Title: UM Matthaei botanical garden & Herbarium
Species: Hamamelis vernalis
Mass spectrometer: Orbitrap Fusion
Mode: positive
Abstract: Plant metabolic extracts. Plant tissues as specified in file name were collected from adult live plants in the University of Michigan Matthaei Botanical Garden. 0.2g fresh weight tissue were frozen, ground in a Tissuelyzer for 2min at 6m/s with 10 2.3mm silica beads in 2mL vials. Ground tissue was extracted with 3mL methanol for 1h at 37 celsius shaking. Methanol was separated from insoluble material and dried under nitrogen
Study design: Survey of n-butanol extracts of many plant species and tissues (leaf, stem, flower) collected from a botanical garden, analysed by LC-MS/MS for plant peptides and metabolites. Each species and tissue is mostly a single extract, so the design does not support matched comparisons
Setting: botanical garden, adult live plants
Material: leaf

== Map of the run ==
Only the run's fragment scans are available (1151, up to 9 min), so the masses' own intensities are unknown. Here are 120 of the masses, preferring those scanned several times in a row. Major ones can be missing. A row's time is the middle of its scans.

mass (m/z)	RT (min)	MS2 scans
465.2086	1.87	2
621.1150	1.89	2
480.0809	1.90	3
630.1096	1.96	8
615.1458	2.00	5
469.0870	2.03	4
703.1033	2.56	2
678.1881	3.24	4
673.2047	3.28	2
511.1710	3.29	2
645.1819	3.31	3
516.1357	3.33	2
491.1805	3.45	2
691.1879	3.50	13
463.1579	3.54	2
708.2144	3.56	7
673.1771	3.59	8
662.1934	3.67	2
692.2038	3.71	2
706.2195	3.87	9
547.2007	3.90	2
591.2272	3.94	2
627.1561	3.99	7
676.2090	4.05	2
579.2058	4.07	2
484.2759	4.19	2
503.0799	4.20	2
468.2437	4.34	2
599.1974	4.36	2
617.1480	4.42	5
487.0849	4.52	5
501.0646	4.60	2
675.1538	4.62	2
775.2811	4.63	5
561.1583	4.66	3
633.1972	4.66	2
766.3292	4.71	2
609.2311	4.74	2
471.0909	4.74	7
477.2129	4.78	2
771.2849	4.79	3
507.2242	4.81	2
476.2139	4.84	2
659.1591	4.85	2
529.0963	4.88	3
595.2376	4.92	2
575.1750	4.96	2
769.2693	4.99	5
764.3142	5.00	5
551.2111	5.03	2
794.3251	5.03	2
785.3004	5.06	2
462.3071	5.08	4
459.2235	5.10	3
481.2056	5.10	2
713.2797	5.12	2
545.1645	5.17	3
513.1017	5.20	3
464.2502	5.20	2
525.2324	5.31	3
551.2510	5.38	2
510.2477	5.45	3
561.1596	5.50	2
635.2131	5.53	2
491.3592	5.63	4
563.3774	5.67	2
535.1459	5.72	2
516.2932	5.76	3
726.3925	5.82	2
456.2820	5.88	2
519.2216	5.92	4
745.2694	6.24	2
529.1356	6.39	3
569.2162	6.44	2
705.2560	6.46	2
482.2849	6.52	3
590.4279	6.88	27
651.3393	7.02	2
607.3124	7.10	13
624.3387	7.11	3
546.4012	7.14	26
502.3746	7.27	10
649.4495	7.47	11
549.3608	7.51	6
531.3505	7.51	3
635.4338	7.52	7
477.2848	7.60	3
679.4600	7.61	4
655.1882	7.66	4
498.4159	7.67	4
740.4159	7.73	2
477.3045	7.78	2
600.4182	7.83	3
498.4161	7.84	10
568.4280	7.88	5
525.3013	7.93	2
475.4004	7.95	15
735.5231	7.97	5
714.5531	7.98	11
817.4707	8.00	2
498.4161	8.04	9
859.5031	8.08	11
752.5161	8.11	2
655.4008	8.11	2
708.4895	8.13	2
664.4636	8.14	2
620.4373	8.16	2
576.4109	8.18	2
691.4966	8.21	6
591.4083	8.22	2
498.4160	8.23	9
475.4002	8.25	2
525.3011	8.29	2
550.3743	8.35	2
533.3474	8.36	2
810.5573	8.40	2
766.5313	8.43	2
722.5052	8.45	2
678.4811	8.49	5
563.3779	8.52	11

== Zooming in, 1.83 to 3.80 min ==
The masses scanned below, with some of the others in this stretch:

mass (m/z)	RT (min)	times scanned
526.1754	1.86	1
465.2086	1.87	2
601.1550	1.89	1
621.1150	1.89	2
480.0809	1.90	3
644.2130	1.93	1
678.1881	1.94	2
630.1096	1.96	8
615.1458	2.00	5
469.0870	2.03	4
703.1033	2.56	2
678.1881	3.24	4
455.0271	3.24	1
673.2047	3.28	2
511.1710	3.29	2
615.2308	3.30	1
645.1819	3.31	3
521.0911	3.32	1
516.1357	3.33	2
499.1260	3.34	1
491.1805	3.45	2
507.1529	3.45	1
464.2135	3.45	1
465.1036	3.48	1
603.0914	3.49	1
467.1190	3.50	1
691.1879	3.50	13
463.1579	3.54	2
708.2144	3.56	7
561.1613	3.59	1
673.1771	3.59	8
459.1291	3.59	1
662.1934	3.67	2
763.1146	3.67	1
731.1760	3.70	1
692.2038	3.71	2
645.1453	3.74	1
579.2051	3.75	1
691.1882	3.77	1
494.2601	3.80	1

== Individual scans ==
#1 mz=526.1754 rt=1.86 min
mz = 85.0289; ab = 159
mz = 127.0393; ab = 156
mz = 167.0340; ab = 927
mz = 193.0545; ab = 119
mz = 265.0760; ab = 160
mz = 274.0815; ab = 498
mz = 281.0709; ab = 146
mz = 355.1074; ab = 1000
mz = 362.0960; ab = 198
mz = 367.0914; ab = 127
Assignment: Tentative composition C20H32NO15+.

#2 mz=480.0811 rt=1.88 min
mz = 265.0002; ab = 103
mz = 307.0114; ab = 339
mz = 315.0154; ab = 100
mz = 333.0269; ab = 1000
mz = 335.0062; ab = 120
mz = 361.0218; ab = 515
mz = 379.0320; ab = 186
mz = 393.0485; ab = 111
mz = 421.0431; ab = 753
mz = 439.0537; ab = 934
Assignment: Likely iron adduct ion: FeC16H26NO12+. Estimated probability 0.57.

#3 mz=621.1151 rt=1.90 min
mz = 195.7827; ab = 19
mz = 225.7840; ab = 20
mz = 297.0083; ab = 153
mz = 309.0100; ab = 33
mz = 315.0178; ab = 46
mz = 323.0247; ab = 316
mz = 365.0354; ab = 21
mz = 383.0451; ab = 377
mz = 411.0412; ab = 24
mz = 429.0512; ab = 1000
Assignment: Precursor loses C12H20O10 to 297.0083. Tentative formulas, best first: C29H27NaO12P+ 0.12.

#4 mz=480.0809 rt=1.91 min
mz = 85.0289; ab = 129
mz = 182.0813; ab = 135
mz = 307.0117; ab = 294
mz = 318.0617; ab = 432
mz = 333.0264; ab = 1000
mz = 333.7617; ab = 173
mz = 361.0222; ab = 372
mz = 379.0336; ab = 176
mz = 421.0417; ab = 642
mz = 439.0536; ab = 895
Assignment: Likely iron adduct ion: FeC16H26NO12+. Estimated probability 0.57.

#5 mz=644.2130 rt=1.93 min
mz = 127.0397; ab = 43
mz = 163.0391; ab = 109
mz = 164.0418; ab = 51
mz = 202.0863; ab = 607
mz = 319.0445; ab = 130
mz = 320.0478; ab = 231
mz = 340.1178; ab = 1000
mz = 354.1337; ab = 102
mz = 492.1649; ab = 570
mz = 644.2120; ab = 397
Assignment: Tentative composition C35H34NO11+. This ion alone may not settle the call. Estimated probability 0.68.
Peaks: m/z 127.0397 C6H7O3+ | m/z 163.0391 C9H7O3+ | m/z 202.0863 C12H12NO2+ | m/z 319.0445 C15H11O8+ | m/z 340.1178 C19H18NO5+ | m/z 354.1337 C20H20NO5+ | m/z 492.1649 C27H26NO8+ | m/z 644.2120 precursor

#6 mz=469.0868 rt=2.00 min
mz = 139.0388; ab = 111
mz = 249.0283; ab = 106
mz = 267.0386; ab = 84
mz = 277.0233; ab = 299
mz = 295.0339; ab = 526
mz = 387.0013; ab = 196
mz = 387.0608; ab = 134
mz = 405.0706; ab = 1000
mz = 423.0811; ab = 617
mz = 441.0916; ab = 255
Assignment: Precursor loses CO to 441.0916, CH2O2 to 423.0811, CH2O2 + H2O to 405.0706. Tentative formulas, best first: C16H22ClN2O12+ 0.29.

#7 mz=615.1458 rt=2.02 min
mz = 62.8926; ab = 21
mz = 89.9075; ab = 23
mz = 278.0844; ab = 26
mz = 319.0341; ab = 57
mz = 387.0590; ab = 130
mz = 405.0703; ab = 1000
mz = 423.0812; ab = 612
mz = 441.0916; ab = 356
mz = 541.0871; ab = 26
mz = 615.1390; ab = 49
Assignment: Tentative formulas, best first: C26H28N2NaO14+ 0.10.

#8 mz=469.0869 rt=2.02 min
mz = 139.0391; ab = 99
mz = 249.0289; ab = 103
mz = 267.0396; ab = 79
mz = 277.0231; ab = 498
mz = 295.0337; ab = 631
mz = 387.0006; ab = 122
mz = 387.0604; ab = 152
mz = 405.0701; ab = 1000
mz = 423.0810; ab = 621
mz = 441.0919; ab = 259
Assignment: Precursor loses CO to 441.0919, CH2O2 to 423.0810, CH2O2 + H2O to 405.0701. Tentative formulas, best first: C16H22ClN2O12+ 0.19; C20H18N2NaO10+ 0.10.

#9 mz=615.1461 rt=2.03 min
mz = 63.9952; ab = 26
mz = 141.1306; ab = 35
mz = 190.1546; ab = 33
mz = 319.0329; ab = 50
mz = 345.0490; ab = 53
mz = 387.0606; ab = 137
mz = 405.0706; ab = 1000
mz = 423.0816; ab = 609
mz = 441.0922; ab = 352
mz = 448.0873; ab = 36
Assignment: Tentative formulas, best first: C28H27N2O14+ 0.32.

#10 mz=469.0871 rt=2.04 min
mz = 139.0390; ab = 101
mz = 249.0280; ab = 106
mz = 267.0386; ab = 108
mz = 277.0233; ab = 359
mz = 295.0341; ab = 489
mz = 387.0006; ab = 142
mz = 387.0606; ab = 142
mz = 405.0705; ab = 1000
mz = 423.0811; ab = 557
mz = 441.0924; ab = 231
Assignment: Precursor loses CO to 441.0924, CH2O2 to 423.0811, CH2O2 + H2O to 405.0705.

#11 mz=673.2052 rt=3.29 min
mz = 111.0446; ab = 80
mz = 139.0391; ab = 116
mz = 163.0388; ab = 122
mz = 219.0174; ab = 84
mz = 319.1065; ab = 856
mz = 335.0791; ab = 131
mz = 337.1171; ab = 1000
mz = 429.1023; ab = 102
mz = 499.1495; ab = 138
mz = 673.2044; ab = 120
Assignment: Fragments with one fitting formula: 111.0446 C6H7O2+. Tentative formulas, best first: C35H33N2O12+ 0.20.

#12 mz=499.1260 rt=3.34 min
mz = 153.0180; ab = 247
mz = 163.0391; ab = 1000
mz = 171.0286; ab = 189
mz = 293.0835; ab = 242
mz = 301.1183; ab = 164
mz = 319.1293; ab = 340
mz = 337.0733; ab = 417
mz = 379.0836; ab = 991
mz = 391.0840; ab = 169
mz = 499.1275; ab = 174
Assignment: Precursor loses C6H10O5 to 337.0733.

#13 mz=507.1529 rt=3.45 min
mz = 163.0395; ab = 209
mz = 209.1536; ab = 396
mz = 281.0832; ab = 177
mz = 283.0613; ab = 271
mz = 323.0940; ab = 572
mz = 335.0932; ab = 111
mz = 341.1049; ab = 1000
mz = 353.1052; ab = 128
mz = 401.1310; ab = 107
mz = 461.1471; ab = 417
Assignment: Precursor loses CH2O2 to 461.1471. Tentative formulas, best first: C25H23N4O8+ 0.12.

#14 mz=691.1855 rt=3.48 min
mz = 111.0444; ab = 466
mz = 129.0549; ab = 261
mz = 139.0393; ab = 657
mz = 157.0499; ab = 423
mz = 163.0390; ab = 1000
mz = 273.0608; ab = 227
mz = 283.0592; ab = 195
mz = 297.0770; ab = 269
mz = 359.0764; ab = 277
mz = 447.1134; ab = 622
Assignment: Likely formula C32H34O17 ([M+H]+, ion C32H35O17+). Estimated probability 0.91.
Ranked candidates for C32H34O17 [M+H]+: 12% O=C(C=Cc1ccc(O)c(O)c1)OC1CC(O)(C(=O)OC2(C(=O)O)CC(O)C(O)C(OC(=O)C=Cc3ccc(O)c(O)c3)C2)CC(O)C1O | 88% none of these
Peaks: m/z 111.0444 C6H7O2+ | m/z 129.0549 C6H9O3+ | m/z 139.0393 C7H7O3+ | m/z 157.0499 C7H9O4+ | m/z 163.0390 C9H7O3+ | m/z 273.0608 C11H13O8+ | m/z 297.0770 C17H13O5+ | m/z 359.0764 C18H15O8+ | m/z 447.1134 C18H23O13+

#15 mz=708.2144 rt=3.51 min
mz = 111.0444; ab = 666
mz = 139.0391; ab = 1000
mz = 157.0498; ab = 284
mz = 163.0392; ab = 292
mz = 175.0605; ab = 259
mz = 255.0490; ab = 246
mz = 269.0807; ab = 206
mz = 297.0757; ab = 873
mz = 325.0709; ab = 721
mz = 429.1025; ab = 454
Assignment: Comes out with scan 14, and together they fit one molecule, C32H34O17, as [M+H]+ there and [M+NH4]+ here. That would make the ion C32H38NO17+.
Peaks: m/z 111.0444 C6H7O2+ | m/z 139.0391 C7H7O3+ | m/z 157.0498 C7H9O4+ | m/z 163.0392 C9H7O3+ | m/z 175.0605 C7H11O5+ | m/z 269.0807 C16H13O4+ | m/z 297.0757 C17H13O5+ | m/z 325.0709 C18H13O6+ | m/z 429.1025 C18H21O12+

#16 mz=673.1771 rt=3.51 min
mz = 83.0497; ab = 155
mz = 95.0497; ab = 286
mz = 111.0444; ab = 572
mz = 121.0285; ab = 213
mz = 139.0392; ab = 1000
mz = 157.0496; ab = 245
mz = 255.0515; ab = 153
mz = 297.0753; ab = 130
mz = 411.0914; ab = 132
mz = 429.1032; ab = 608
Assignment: Likely formula C32H32O16 ([M+H]+, ion C32H33O16+). Estimated probability 0.94.
Peaks: m/z 83.0497 C5H7O+ | m/z 95.0497 C6H7O+ | m/z 111.0444 C6H7O2+ | m/z 121.0285 C7H5O2+ | m/z 139.0392 C7H7O3+ | m/z 157.0496 C7H9O4+ | m/z 255.0515 C11H11O7+ | m/z 297.0753 C17H13O5+ | m/z 429.1032 C18H21O12+

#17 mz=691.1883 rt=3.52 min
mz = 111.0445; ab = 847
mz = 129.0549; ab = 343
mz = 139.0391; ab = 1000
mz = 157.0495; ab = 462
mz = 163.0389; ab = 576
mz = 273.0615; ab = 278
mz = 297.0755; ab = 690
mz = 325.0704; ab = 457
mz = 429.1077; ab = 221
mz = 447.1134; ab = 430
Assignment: Likely formula C32H34O17 ([M+H]+, ion C32H35O17+). Estimated probability 0.74.
Peaks: m/z 111.0445 C6H7O2+ | m/z 129.0549 C6H9O3+ | m/z 139.0391 C7H7O3+ | m/z 157.0495 C7H9O4+ | m/z 163.0389 C9H7O3+ | m/z 273.0615 C11H13O8+ | m/z 297.0755 C17H13O5+ | m/z 325.0704 C18H13O6+ | m/z 447.1134 C18H23O13+

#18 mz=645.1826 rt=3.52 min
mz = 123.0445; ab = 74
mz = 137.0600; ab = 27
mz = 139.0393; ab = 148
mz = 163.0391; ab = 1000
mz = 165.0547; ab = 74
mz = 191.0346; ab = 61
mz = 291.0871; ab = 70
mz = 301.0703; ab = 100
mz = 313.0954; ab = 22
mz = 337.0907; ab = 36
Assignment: Ion formula C31H33O15+; adduct and structure open. Estimated probability 0.99.
Peaks: m/z 123.0445 C7H7O2+ | m/z 139.0393 C7H7O3+ | m/z 163.0391 C9H7O3+ | m/z 165.0547 C9H9O3+ | m/z 191.0346 C10H7O4+ | m/z 291.0871 C15H15O6+ | m/z 301.0703 C16H13O6+

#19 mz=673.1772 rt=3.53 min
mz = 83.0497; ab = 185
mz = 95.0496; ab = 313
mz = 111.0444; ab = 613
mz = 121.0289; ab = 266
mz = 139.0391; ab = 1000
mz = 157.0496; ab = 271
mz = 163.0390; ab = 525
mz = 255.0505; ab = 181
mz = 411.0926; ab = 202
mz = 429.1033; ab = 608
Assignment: Likely formula C32H32O16 ([M+H]+, ion C32H33O16+). Estimated probability 0.94.
Peaks: m/z 83.0497 C5H7O+ | m/z 95.0496 C6H7O+ | m/z 111.0444 C6H7O2+ | m/z 121.0289 C7H5O2+ | m/z 139.0391 C7H7O3+ | m/z 157.0496 C7H9O4+ | m/z 163.0390 C9H7O3+ | m/z 255.0505 C11H11O7+ | m/z 411.0926 C18H19O11+ | m/z 429.1033 C18H21O12+

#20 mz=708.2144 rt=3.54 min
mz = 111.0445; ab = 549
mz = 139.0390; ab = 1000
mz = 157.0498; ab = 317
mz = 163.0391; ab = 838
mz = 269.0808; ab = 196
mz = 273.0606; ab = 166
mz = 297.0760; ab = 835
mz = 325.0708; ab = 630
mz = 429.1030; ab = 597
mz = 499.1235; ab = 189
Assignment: Comes out with scan 14, and together they fit one molecule, C32H34O17, as [M+H]+ there and [M+NH4]+ here. That would make the ion C32H38NO17+.
Peaks: m/z 111.0445 C6H7O2+ | m/z 139.0390 C7H7O3+ | m/z 157.0498 C7H9O4+ | m/z 163.0391 C9H7O3+ | m/z 269.0808 C16H13O4+ | m/z 273.0606 C11H13O8+ | m/z 297.0760 C17H13O5+ | m/z 325.0708 C18H13O6+ | m/z 429.1030 C18H21O12+ | m/z 499.1235 C25H23O11+

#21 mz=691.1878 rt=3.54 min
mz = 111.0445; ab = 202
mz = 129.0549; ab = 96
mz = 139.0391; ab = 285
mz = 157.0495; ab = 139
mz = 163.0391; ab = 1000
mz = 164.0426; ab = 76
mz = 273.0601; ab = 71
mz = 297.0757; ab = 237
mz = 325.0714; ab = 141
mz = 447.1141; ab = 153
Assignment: Likely formula C32H34O17 ([M+H]+, ion C32H35O17+). Estimated probability 0.74.
Peaks: m/z 111.0445 C6H7O2+ | m/z 129.0549 C6H9O3+ | m/z 139.0391 C7H7O3+ | m/z 157.0495 C7H9O4+ | m/z 163.0391 C9H7O3+ | m/z 273.0601 C11H13O8+ | m/z 297.0757 C17H13O5+ | m/z 325.0714 C18H13O6+ | m/z 447.1141 C18H23O13+

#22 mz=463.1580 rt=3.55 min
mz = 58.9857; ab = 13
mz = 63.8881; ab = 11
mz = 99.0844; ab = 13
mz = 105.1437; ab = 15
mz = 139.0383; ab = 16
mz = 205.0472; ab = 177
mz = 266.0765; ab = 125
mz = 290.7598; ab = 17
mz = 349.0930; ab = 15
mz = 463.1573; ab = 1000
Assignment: Tentative composition C21H28NaO10+. Estimated probability 0.74.
Peaks: m/z 205.0472 C9H10NaO4+ | m/z 266.0765 C11H15NaO6+• | m/z 349.0930 C17H17O8+ | m/z 463.1573 precursor

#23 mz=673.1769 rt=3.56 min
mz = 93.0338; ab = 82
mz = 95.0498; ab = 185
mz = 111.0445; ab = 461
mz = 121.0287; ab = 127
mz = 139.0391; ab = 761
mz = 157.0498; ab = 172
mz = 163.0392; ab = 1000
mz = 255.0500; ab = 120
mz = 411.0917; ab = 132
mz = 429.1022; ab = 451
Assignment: Likely formula C32H32O16 ([M+H]+, ion C32H33O16+). Estimated probability 0.94.
Peaks: m/z 93.0338 C6H5O+ | m/z 95.0498 C6H7O+ | m/z 111.0445 C6H7O2+ | m/z 121.0287 C7H5O2+ | m/z 139.0391 C7H7O3+ | m/z 157.0498 C7H9O4+ | m/z 163.0392 C9H7O3+ | m/z 255.0500 C11H11O7+ | m/z 411.0917 C18H19O11+ | m/z 429.1022 C18H21O12+

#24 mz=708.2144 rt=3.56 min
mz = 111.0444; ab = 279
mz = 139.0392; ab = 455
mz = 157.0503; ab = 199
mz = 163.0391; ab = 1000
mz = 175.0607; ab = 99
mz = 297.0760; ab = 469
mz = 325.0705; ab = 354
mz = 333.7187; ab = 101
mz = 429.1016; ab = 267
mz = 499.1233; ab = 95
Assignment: Appears at about the same time as scan 14, and the two masses fit one molecule, C32H34O17, as [M+H]+ there and [M+NH4]+ here. That would make the ion C32H38NO17+.
Peaks: m/z 111.0444 C6H7O2+ | m/z 139.0392 C7H7O3+ | m/z 157.0503 C7H9O4+ | m/z 163.0391 C9H7O3+ | m/z 175.0607 C7H11O5+ | m/z 297.0760 C17H13O5+ | m/z 325.0705 C18H13O6+ | m/z 499.1233 C25H23O11+

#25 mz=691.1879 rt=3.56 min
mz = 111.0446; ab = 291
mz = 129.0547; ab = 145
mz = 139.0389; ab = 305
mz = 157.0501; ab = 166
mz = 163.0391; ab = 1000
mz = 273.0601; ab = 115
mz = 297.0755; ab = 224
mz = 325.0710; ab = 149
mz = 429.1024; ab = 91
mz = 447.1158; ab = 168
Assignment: Likely formula C32H34O17 ([M+H]+, ion C32H35O17+). Estimated probability 0.74.
Peaks: m/z 111.0446 C6H7O2+ | m/z 129.0547 C6H9O3+ | m/z 139.0389 C7H7O3+ | m/z 157.0501 C7H9O4+ | m/z 163.0391 C9H7O3+ | m/z 297.0755 C17H13O5+ | m/z 325.0710 C18H13O6+ | m/z 429.1024 C18H21O12+ | m/z 447.1158 C18H23O13+

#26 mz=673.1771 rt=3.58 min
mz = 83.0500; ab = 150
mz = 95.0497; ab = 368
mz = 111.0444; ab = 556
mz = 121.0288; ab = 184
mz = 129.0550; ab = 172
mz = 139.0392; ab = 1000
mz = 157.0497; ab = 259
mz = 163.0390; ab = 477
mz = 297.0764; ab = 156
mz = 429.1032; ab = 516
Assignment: Likely formula C32H32O16 ([M+H]+, ion C32H33O16+). Estimated probability 0.94.
Peaks: m/z 83.0500 C5H7O+ | m/z 95.0497 C6H7O+ | m/z 111.0444 C6H7O2+ | m/z 121.0288 C7H5O2+ | m/z 129.0550 C6H9O3+ | m/z 139.0392 C7H7O3+ | m/z 157.0497 C7H9O4+ | m/z 163.0390 C9H7O3+ | m/z 297.0764 C17H13O5+ | m/z 429.1032 C18H21O12+

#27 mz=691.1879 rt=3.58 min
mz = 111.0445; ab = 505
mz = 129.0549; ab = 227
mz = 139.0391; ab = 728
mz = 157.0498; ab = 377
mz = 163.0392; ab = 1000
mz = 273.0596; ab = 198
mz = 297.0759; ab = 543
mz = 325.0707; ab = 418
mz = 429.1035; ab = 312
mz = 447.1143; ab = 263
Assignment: Likely formula C32H34O17 ([M+H]+, ion C32H35O17+). Estimated probability 0.75.
Peaks: m/z 111.0445 C6H7O2+ | m/z 129.0549 C6H9O3+ | m/z 139.0391 C7H7O3+ | m/z 157.0498 C7H9O4+ | m/z 163.0392 C9H7O3+ | m/z 297.0759 C17H13O5+ | m/z 325.0707 C18H13O6+ | m/z 429.1035 C18H21O12+ | m/z 447.1143 C18H23O13+

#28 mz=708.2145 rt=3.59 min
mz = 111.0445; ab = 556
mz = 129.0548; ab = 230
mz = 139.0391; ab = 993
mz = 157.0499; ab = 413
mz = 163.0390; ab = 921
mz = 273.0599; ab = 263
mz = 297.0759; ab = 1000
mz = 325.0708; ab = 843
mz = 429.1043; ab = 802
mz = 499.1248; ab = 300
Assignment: Comes out with scan 14, and the two masses fit one molecule, C32H34O17, as [M+H]+ there and [M+NH4]+ here. So this ion is probably C32H38NO17+.
Peaks: m/z 111.0445 C6H7O2+ | m/z 129.0548 C6H9O3+ | m/z 139.0391 C7H7O3+ | m/z 157.0499 C7H9O4+ | m/z 163.0390 C9H7O3+ | m/z 297.0759 C17H13O5+ | m/z 325.0708 C18H13O6+ | m/z 429.1043 C18H21O12+ | m/z 499.1248 C25H23O11+

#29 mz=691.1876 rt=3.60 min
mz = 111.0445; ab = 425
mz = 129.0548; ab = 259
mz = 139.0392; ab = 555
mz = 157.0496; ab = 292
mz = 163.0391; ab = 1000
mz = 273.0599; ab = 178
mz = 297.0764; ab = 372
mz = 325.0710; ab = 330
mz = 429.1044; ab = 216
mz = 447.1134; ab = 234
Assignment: Likely formula C32H34O17 ([M+H]+, ion C32H35O17+). Estimated probability 0.75.
Peaks: m/z 111.0445 C6H7O2+ | m/z 129.0548 C6H9O3+ | m/z 139.0392 C7H7O3+ | m/z 157.0496 C7H9O4+ | m/z 163.0391 C9H7O3+ | m/z 297.0764 C17H13O5+ | m/z 325.0710 C18H13O6+ | m/z 429.1044 C18H21O12+ | m/z 447.1134 C18H23O13+

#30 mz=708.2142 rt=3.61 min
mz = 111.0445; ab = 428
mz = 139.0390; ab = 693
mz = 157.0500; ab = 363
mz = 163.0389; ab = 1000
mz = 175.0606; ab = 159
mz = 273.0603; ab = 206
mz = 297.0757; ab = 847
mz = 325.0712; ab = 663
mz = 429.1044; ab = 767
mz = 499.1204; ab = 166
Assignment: Comes out with scan 14, and the two masses fit one molecule, C32H34O17, as [M+H]+ there and [M+NH4]+ here. The ion is then C32H38NO17+.
Peaks: m/z 111.0445 C6H7O2+ | m/z 139.0390 C7H7O3+ | m/z 157.0500 C7H9O4+ | m/z 163.0389 C9H7O3+ | m/z 175.0606 C7H11O5+ | m/z 273.0603 C11H13O8+ | m/z 297.0757 C17H13O5+ | m/z 325.0712 C18H13O6+ | m/z 429.1044 C18H21O12+ | m/z 499.1204 C17H25NO16+•

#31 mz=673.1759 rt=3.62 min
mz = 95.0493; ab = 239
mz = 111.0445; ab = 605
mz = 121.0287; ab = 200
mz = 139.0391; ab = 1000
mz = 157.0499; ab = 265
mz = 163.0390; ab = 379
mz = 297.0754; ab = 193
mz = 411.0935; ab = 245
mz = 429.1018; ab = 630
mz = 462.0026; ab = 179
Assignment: Likely formula C32H32O16 ([M+H]+, ion C32H33O16+). Estimated probability 0.93.
Peaks: m/z 95.0493 C6H7O+ | m/z 111.0445 C6H7O2+ | m/z 121.0287 C7H5O2+ | m/z 139.0391 C7H7O3+ | m/z 157.0499 C7H9O4+ | m/z 163.0390 C9H7O3+ | m/z 297.0754 C17H13O5+ | m/z 411.0935 C18H19O11+

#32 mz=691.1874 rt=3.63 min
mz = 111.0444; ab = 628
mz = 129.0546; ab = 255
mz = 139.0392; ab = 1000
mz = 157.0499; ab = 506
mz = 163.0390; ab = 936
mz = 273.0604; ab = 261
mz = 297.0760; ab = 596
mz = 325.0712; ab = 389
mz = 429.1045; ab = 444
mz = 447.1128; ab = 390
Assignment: Likely formula C32H34O17 ([M+H]+, ion C32H35O17+). Estimated probability 0.75.
Peaks: m/z 111.0444 C6H7O2+ | m/z 129.0546 C6H9O3+ | m/z 139.0392 C7H7O3+ | m/z 157.0499 C7H9O4+ | m/z 163.0390 C9H7O3+ | m/z 273.0604 C11H13O8+ | m/z 297.0760 C17H13O5+ | m/z 325.0712 C18H13O6+ | m/z 429.1045 C18H21O12+ | m/z 447.1128 C18H23O13+

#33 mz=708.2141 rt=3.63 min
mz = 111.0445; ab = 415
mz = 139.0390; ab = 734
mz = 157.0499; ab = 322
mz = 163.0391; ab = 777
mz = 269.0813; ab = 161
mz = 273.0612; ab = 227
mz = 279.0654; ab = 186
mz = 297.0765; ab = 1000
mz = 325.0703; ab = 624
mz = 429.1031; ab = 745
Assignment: Elutes with scan 14, and together they fit one molecule, C32H34O17, as [M+H]+ there and [M+NH4]+ here. So this ion is probably C32H38NO17+.
Peaks: m/z 111.0445 C6H7O2+ | m/z 139.0390 C7H7O3+ | m/z 157.0499 C7H9O4+ | m/z 163.0391 C9H7O3+ | m/z 269.0813 C16H13O4+ | m/z 273.0612 C11H13O8+ | m/z 279.0654 C17H11O4+ | m/z 297.0765 C17H13O5+ | m/z 325.0703 C18H13O6+ | m/z 429.1031 C18H21O12+

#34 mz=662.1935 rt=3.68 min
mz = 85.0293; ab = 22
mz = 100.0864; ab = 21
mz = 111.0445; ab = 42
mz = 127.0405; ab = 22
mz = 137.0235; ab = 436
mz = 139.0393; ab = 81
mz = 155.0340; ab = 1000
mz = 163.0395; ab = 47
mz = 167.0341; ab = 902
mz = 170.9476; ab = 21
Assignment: Likely formula C27H32O18 ([M+NH4]+, ion C27H36NO18+). Estimated probability 0.94.
Peaks: m/z 111.0445 C6H7O2+ | m/z 137.0235 C7H5O3+ | m/z 139.0393 C7H7O3+ | m/z 155.0340 C7H7O4+ | m/z 163.0395 C9H7O3+ | m/z 167.0341 C8H7O4+

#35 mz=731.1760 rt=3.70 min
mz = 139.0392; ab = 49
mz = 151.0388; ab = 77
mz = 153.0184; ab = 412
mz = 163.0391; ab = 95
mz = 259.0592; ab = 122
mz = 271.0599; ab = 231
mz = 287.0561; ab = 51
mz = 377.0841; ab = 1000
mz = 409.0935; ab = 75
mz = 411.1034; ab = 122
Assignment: Tentative formulas, best first: C39H32NaO13+ 0.10.

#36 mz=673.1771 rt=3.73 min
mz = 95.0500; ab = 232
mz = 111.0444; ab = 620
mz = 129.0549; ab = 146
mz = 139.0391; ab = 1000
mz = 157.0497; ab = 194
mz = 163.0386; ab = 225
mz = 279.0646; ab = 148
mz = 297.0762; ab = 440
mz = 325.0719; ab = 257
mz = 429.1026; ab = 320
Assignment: Likely formula C32H32O16 ([M+H]+, ion C32H33O16+). Estimated probability 0.93.
Peaks: m/z 95.0500 C6H7O+ | m/z 111.0444 C6H7O2+ | m/z 129.0549 C6H9O3+ | m/z 139.0391 C7H7O3+ | m/z 157.0497 C7H9O4+ | m/z 163.0386 C9H7O3+ | m/z 297.0762 C17H13O5+ | m/z 325.0719 C18H13O6+ | m/z 429.1026 C18H21O12+

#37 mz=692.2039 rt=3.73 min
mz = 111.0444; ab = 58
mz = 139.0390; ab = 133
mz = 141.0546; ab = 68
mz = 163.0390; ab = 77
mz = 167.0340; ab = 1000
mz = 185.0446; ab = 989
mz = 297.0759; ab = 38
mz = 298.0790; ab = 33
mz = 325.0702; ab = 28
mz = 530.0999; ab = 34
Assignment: Likely formula C28H34O19 ([M+NH4]+, ion C28H38NO19+). Estimated probability 0.85. Likely class: Tannins.
Peaks: m/z 111.0444 C6H7O2+ | m/z 139.0390 C7H7O3+ | m/z 141.0546 C7H9O3+ | m/z 163.0390 C9H7O3+ | m/z 167.0340 C8H7O4+ | m/z 185.0446 C8H9O5+

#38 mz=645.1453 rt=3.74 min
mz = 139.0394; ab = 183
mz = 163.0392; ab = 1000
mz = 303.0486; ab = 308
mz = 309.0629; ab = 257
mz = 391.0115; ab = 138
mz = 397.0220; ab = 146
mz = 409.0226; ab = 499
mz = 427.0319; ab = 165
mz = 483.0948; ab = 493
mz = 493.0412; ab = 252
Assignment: Likely formula C30H28O16 ([M+H]+, ion C30H29O16+). A better scan would help confirm this. Estimated probability 0.80.
Peaks: m/z 139.0394 C7H7O3+ | m/z 163.0392 C9H7O3+ | m/z 309.0629 C14H13O8+ | m/z 427.0319 C20H11O11+ | m/z 483.0948 C24H19O11+

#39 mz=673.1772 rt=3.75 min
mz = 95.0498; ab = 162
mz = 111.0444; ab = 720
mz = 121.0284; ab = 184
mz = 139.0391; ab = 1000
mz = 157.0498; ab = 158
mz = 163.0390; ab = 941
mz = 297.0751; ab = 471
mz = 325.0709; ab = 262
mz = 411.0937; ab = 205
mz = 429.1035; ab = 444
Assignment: Likely formula C32H32O16 ([M+H]+, ion C32H33O16+). Estimated probability 0.93.
Peaks: m/z 95.0498 C6H7O+ | m/z 111.0444 C6H7O2+ | m/z 121.0284 C7H5O2+ | m/z 139.0391 C7H7O3+ | m/z 157.0498 C7H9O4+ | m/z 163.0390 C9H7O3+ | m/z 325.0709 C18H13O6+ | m/z 411.0937 C18H19O11+ | m/z 429.1035 C18H21O12+

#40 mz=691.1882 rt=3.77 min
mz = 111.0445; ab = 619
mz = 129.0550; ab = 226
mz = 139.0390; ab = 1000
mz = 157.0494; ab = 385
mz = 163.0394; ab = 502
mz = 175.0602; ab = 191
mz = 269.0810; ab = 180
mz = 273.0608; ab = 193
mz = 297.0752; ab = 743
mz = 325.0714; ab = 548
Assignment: Likely formula C32H34O17 ([M+H]+, ion C32H35O17+). Estimated probability 0.74.
Peaks: m/z 111.0445 C6H7O2+ | m/z 129.0550 C6H9O3+ | m/z 139.0390 C7H7O3+ | m/z 157.0494 C7H9O4+ | m/z 163.0394 C9H7O3+ | m/z 175.0602 C7H11O5+ | m/z 269.0810 C16H13O4+ | m/z 273.0608 C11H13O8+ | m/z 325.0714 C18H13O6+

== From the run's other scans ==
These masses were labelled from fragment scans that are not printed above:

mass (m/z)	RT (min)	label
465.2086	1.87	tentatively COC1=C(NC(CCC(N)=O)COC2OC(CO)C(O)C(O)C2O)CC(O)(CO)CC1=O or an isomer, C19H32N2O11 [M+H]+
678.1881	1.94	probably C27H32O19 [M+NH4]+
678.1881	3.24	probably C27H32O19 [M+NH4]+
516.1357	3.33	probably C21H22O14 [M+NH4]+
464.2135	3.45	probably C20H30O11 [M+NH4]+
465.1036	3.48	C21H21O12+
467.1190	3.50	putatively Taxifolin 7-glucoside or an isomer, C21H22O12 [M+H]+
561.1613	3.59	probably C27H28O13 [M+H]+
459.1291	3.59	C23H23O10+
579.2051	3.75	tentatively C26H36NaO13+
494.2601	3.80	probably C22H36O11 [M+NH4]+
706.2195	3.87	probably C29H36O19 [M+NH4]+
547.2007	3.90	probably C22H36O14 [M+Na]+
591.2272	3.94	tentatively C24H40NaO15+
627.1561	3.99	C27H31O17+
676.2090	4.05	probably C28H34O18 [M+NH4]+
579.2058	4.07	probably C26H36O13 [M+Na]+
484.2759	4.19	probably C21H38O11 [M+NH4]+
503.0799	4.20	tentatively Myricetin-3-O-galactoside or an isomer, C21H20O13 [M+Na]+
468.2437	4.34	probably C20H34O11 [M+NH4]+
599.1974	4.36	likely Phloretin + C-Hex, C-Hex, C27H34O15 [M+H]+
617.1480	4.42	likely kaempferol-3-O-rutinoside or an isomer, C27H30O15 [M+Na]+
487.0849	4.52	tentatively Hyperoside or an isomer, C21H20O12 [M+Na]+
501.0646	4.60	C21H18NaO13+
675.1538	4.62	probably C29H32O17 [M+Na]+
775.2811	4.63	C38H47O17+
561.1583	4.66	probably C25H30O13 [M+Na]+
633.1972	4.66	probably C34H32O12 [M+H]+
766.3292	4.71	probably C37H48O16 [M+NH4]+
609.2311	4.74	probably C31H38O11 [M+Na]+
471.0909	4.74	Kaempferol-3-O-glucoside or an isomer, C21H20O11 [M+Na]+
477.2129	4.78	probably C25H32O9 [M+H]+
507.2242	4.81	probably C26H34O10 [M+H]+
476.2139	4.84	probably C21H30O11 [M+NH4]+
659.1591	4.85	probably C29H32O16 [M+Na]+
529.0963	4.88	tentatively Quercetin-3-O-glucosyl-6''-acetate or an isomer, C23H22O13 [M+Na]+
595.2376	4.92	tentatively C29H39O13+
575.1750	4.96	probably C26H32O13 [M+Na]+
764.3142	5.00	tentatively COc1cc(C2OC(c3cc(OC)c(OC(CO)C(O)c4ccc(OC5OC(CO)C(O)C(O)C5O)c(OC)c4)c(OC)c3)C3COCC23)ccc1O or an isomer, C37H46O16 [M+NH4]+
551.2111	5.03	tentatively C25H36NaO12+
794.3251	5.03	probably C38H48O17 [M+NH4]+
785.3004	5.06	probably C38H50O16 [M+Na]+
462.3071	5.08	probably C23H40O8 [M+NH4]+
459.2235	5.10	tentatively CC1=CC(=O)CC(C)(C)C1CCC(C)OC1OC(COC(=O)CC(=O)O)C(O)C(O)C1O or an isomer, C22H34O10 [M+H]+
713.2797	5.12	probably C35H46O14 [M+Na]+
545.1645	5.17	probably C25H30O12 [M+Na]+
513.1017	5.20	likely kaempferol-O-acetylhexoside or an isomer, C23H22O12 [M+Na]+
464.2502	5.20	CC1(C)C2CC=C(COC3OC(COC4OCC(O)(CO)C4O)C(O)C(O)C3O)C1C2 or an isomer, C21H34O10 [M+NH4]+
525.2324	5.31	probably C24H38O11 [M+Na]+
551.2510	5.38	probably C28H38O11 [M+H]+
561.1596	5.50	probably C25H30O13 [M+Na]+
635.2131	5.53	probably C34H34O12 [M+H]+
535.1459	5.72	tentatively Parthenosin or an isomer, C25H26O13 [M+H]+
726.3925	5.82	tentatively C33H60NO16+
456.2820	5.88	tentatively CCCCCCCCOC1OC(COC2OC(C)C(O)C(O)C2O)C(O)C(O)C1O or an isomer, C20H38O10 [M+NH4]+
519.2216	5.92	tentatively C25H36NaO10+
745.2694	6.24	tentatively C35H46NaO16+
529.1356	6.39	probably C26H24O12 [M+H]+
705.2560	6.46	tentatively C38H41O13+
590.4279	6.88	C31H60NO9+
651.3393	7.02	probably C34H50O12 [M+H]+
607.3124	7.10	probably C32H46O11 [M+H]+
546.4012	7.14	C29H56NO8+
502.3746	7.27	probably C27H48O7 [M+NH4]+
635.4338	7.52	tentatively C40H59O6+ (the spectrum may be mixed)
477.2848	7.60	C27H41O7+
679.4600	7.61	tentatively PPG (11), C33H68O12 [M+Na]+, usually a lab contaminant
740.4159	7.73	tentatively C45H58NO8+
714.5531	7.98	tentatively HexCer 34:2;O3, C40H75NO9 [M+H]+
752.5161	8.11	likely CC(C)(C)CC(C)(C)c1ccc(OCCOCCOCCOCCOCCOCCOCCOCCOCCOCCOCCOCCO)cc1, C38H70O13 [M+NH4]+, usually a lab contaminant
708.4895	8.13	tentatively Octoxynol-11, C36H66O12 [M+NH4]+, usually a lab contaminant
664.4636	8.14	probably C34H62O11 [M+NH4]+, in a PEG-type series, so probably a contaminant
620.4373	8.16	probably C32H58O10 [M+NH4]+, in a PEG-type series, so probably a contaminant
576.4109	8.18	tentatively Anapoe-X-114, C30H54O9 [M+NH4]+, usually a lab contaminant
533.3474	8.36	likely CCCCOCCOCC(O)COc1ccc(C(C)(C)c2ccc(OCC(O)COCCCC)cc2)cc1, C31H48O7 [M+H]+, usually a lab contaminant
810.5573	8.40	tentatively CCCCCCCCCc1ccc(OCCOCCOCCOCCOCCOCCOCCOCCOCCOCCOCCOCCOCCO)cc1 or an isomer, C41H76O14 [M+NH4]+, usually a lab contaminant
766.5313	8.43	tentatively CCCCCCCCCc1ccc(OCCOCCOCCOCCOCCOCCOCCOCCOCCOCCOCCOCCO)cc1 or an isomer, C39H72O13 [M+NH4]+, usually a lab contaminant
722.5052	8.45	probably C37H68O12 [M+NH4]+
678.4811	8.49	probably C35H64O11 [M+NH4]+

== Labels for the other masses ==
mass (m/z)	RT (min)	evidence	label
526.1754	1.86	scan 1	tentatively C20H32NO15+
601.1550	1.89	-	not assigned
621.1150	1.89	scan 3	not assigned
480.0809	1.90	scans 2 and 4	probably an iron adduct ion
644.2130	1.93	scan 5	tentatively C35H34NO11+
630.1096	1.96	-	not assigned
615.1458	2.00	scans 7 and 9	not assigned
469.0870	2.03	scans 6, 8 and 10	not assigned
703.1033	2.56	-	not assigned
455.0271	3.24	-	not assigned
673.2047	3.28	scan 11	not assigned
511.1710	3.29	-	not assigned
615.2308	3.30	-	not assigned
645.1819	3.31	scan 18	C31H33O15+
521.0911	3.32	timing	probably [M+Na]+ of the molecule that gives 516.1357 (C21H22O14)
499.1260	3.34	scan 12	not assigned
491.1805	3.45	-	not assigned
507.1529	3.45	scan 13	not assigned
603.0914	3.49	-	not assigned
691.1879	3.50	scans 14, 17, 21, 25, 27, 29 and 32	probably C32H34O17 [M+H]+
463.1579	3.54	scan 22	tentatively C21H28NaO10+
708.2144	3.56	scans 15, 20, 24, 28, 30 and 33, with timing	probably [M+NH4]+ of the molecule that gives 691.1879 (C32H34O17)
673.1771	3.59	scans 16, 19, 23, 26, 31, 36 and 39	probably C32H32O16 [M+H]+
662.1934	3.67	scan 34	probably C27H32O18 [M+NH4]+
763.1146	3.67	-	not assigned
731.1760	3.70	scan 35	not assigned
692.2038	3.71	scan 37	probably C28H34O19 [M+NH4]+
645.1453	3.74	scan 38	probably C30H28O16 [M+H]+
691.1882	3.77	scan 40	probably C32H34O17 [M+H]+
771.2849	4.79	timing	probably [M+Na]+ of the molecule that gives 766.3292 (C37H48O16)
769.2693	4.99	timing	probably [M+Na]+ of the molecule that gives 764.3142 (C37H46O16)
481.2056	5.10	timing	probably [M+Na]+ of the molecule that gives 459.2235 (C22H34O10)
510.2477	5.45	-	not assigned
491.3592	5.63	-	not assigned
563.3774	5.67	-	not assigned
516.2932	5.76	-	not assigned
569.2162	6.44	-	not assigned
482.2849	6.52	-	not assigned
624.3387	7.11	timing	probably [M+NH4]+ of the molecule that gives 607.3124 (C32H46O11)
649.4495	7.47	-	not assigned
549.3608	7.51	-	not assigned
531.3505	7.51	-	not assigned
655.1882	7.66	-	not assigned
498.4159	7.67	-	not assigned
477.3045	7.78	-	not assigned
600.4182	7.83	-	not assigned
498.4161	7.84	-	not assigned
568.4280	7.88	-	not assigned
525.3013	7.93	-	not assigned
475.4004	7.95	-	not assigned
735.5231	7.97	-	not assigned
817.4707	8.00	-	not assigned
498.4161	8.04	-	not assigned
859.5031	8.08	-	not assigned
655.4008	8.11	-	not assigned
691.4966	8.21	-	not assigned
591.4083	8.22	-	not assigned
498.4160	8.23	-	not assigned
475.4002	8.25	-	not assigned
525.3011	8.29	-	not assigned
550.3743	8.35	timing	probably [M+NH4]+ of the molecule that gives 533.3474 (C31H48O7), usually a lab contaminant
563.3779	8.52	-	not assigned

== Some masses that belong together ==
- At 3.33 min, 2 masses probably come from one molecule, C21H22O14: 516.1357 [M+NH4]+ and 521.0911 [M+Na]+.
- At 3.50 min, 2 masses probably come from one molecule, C32H34O17: 691.1879 [M+H]+ and 708.2144 [M+NH4]+.
- At 4.71 min, 2 masses probably come from one molecule, C37H48O16: 766.3292 [M+NH4]+ and 771.2849 [M+Na]+.
- At 5.00 min, 2 masses probably come from one molecule, tentatively COc1cc(C2OC(c3cc(OC)c(OC(CO)C(O)c4ccc(OC5OC(CO)C(O)C(O)C5O)c(OC)c4)c(OC)c3)C3COCC23)ccc1O or an isomer (C37H46O16): 764.3142 [M+NH4]+ and 769.2693 [M+Na]+.
- At 5.10 min, 2 masses probably come from one molecule, tentatively CC1=CC(=O)CC(C)(C)C1CCC(C)OC1OC(COC(=O)CC(=O)O)C(O)C(O)C1O or an isomer (C22H34O10): 459.2235 [M+H]+ and 481.2056 [M+Na]+.
- At 7.10 min, 2 masses probably come from one molecule, C32H46O11: 607.3124 [M+H]+ and 624.3387 [M+NH4]+.
- At 8.36 min, 2 masses probably come from one molecule, likely CCCCOCCOCC(O)COc1ccc(C(C)(C)c2ccc(OCC(O)COCCCC)cc2)cc1 (C31H48O7), usually a lab contaminant: 533.3474 [M+H]+ and 550.3743 [M+NH4]+.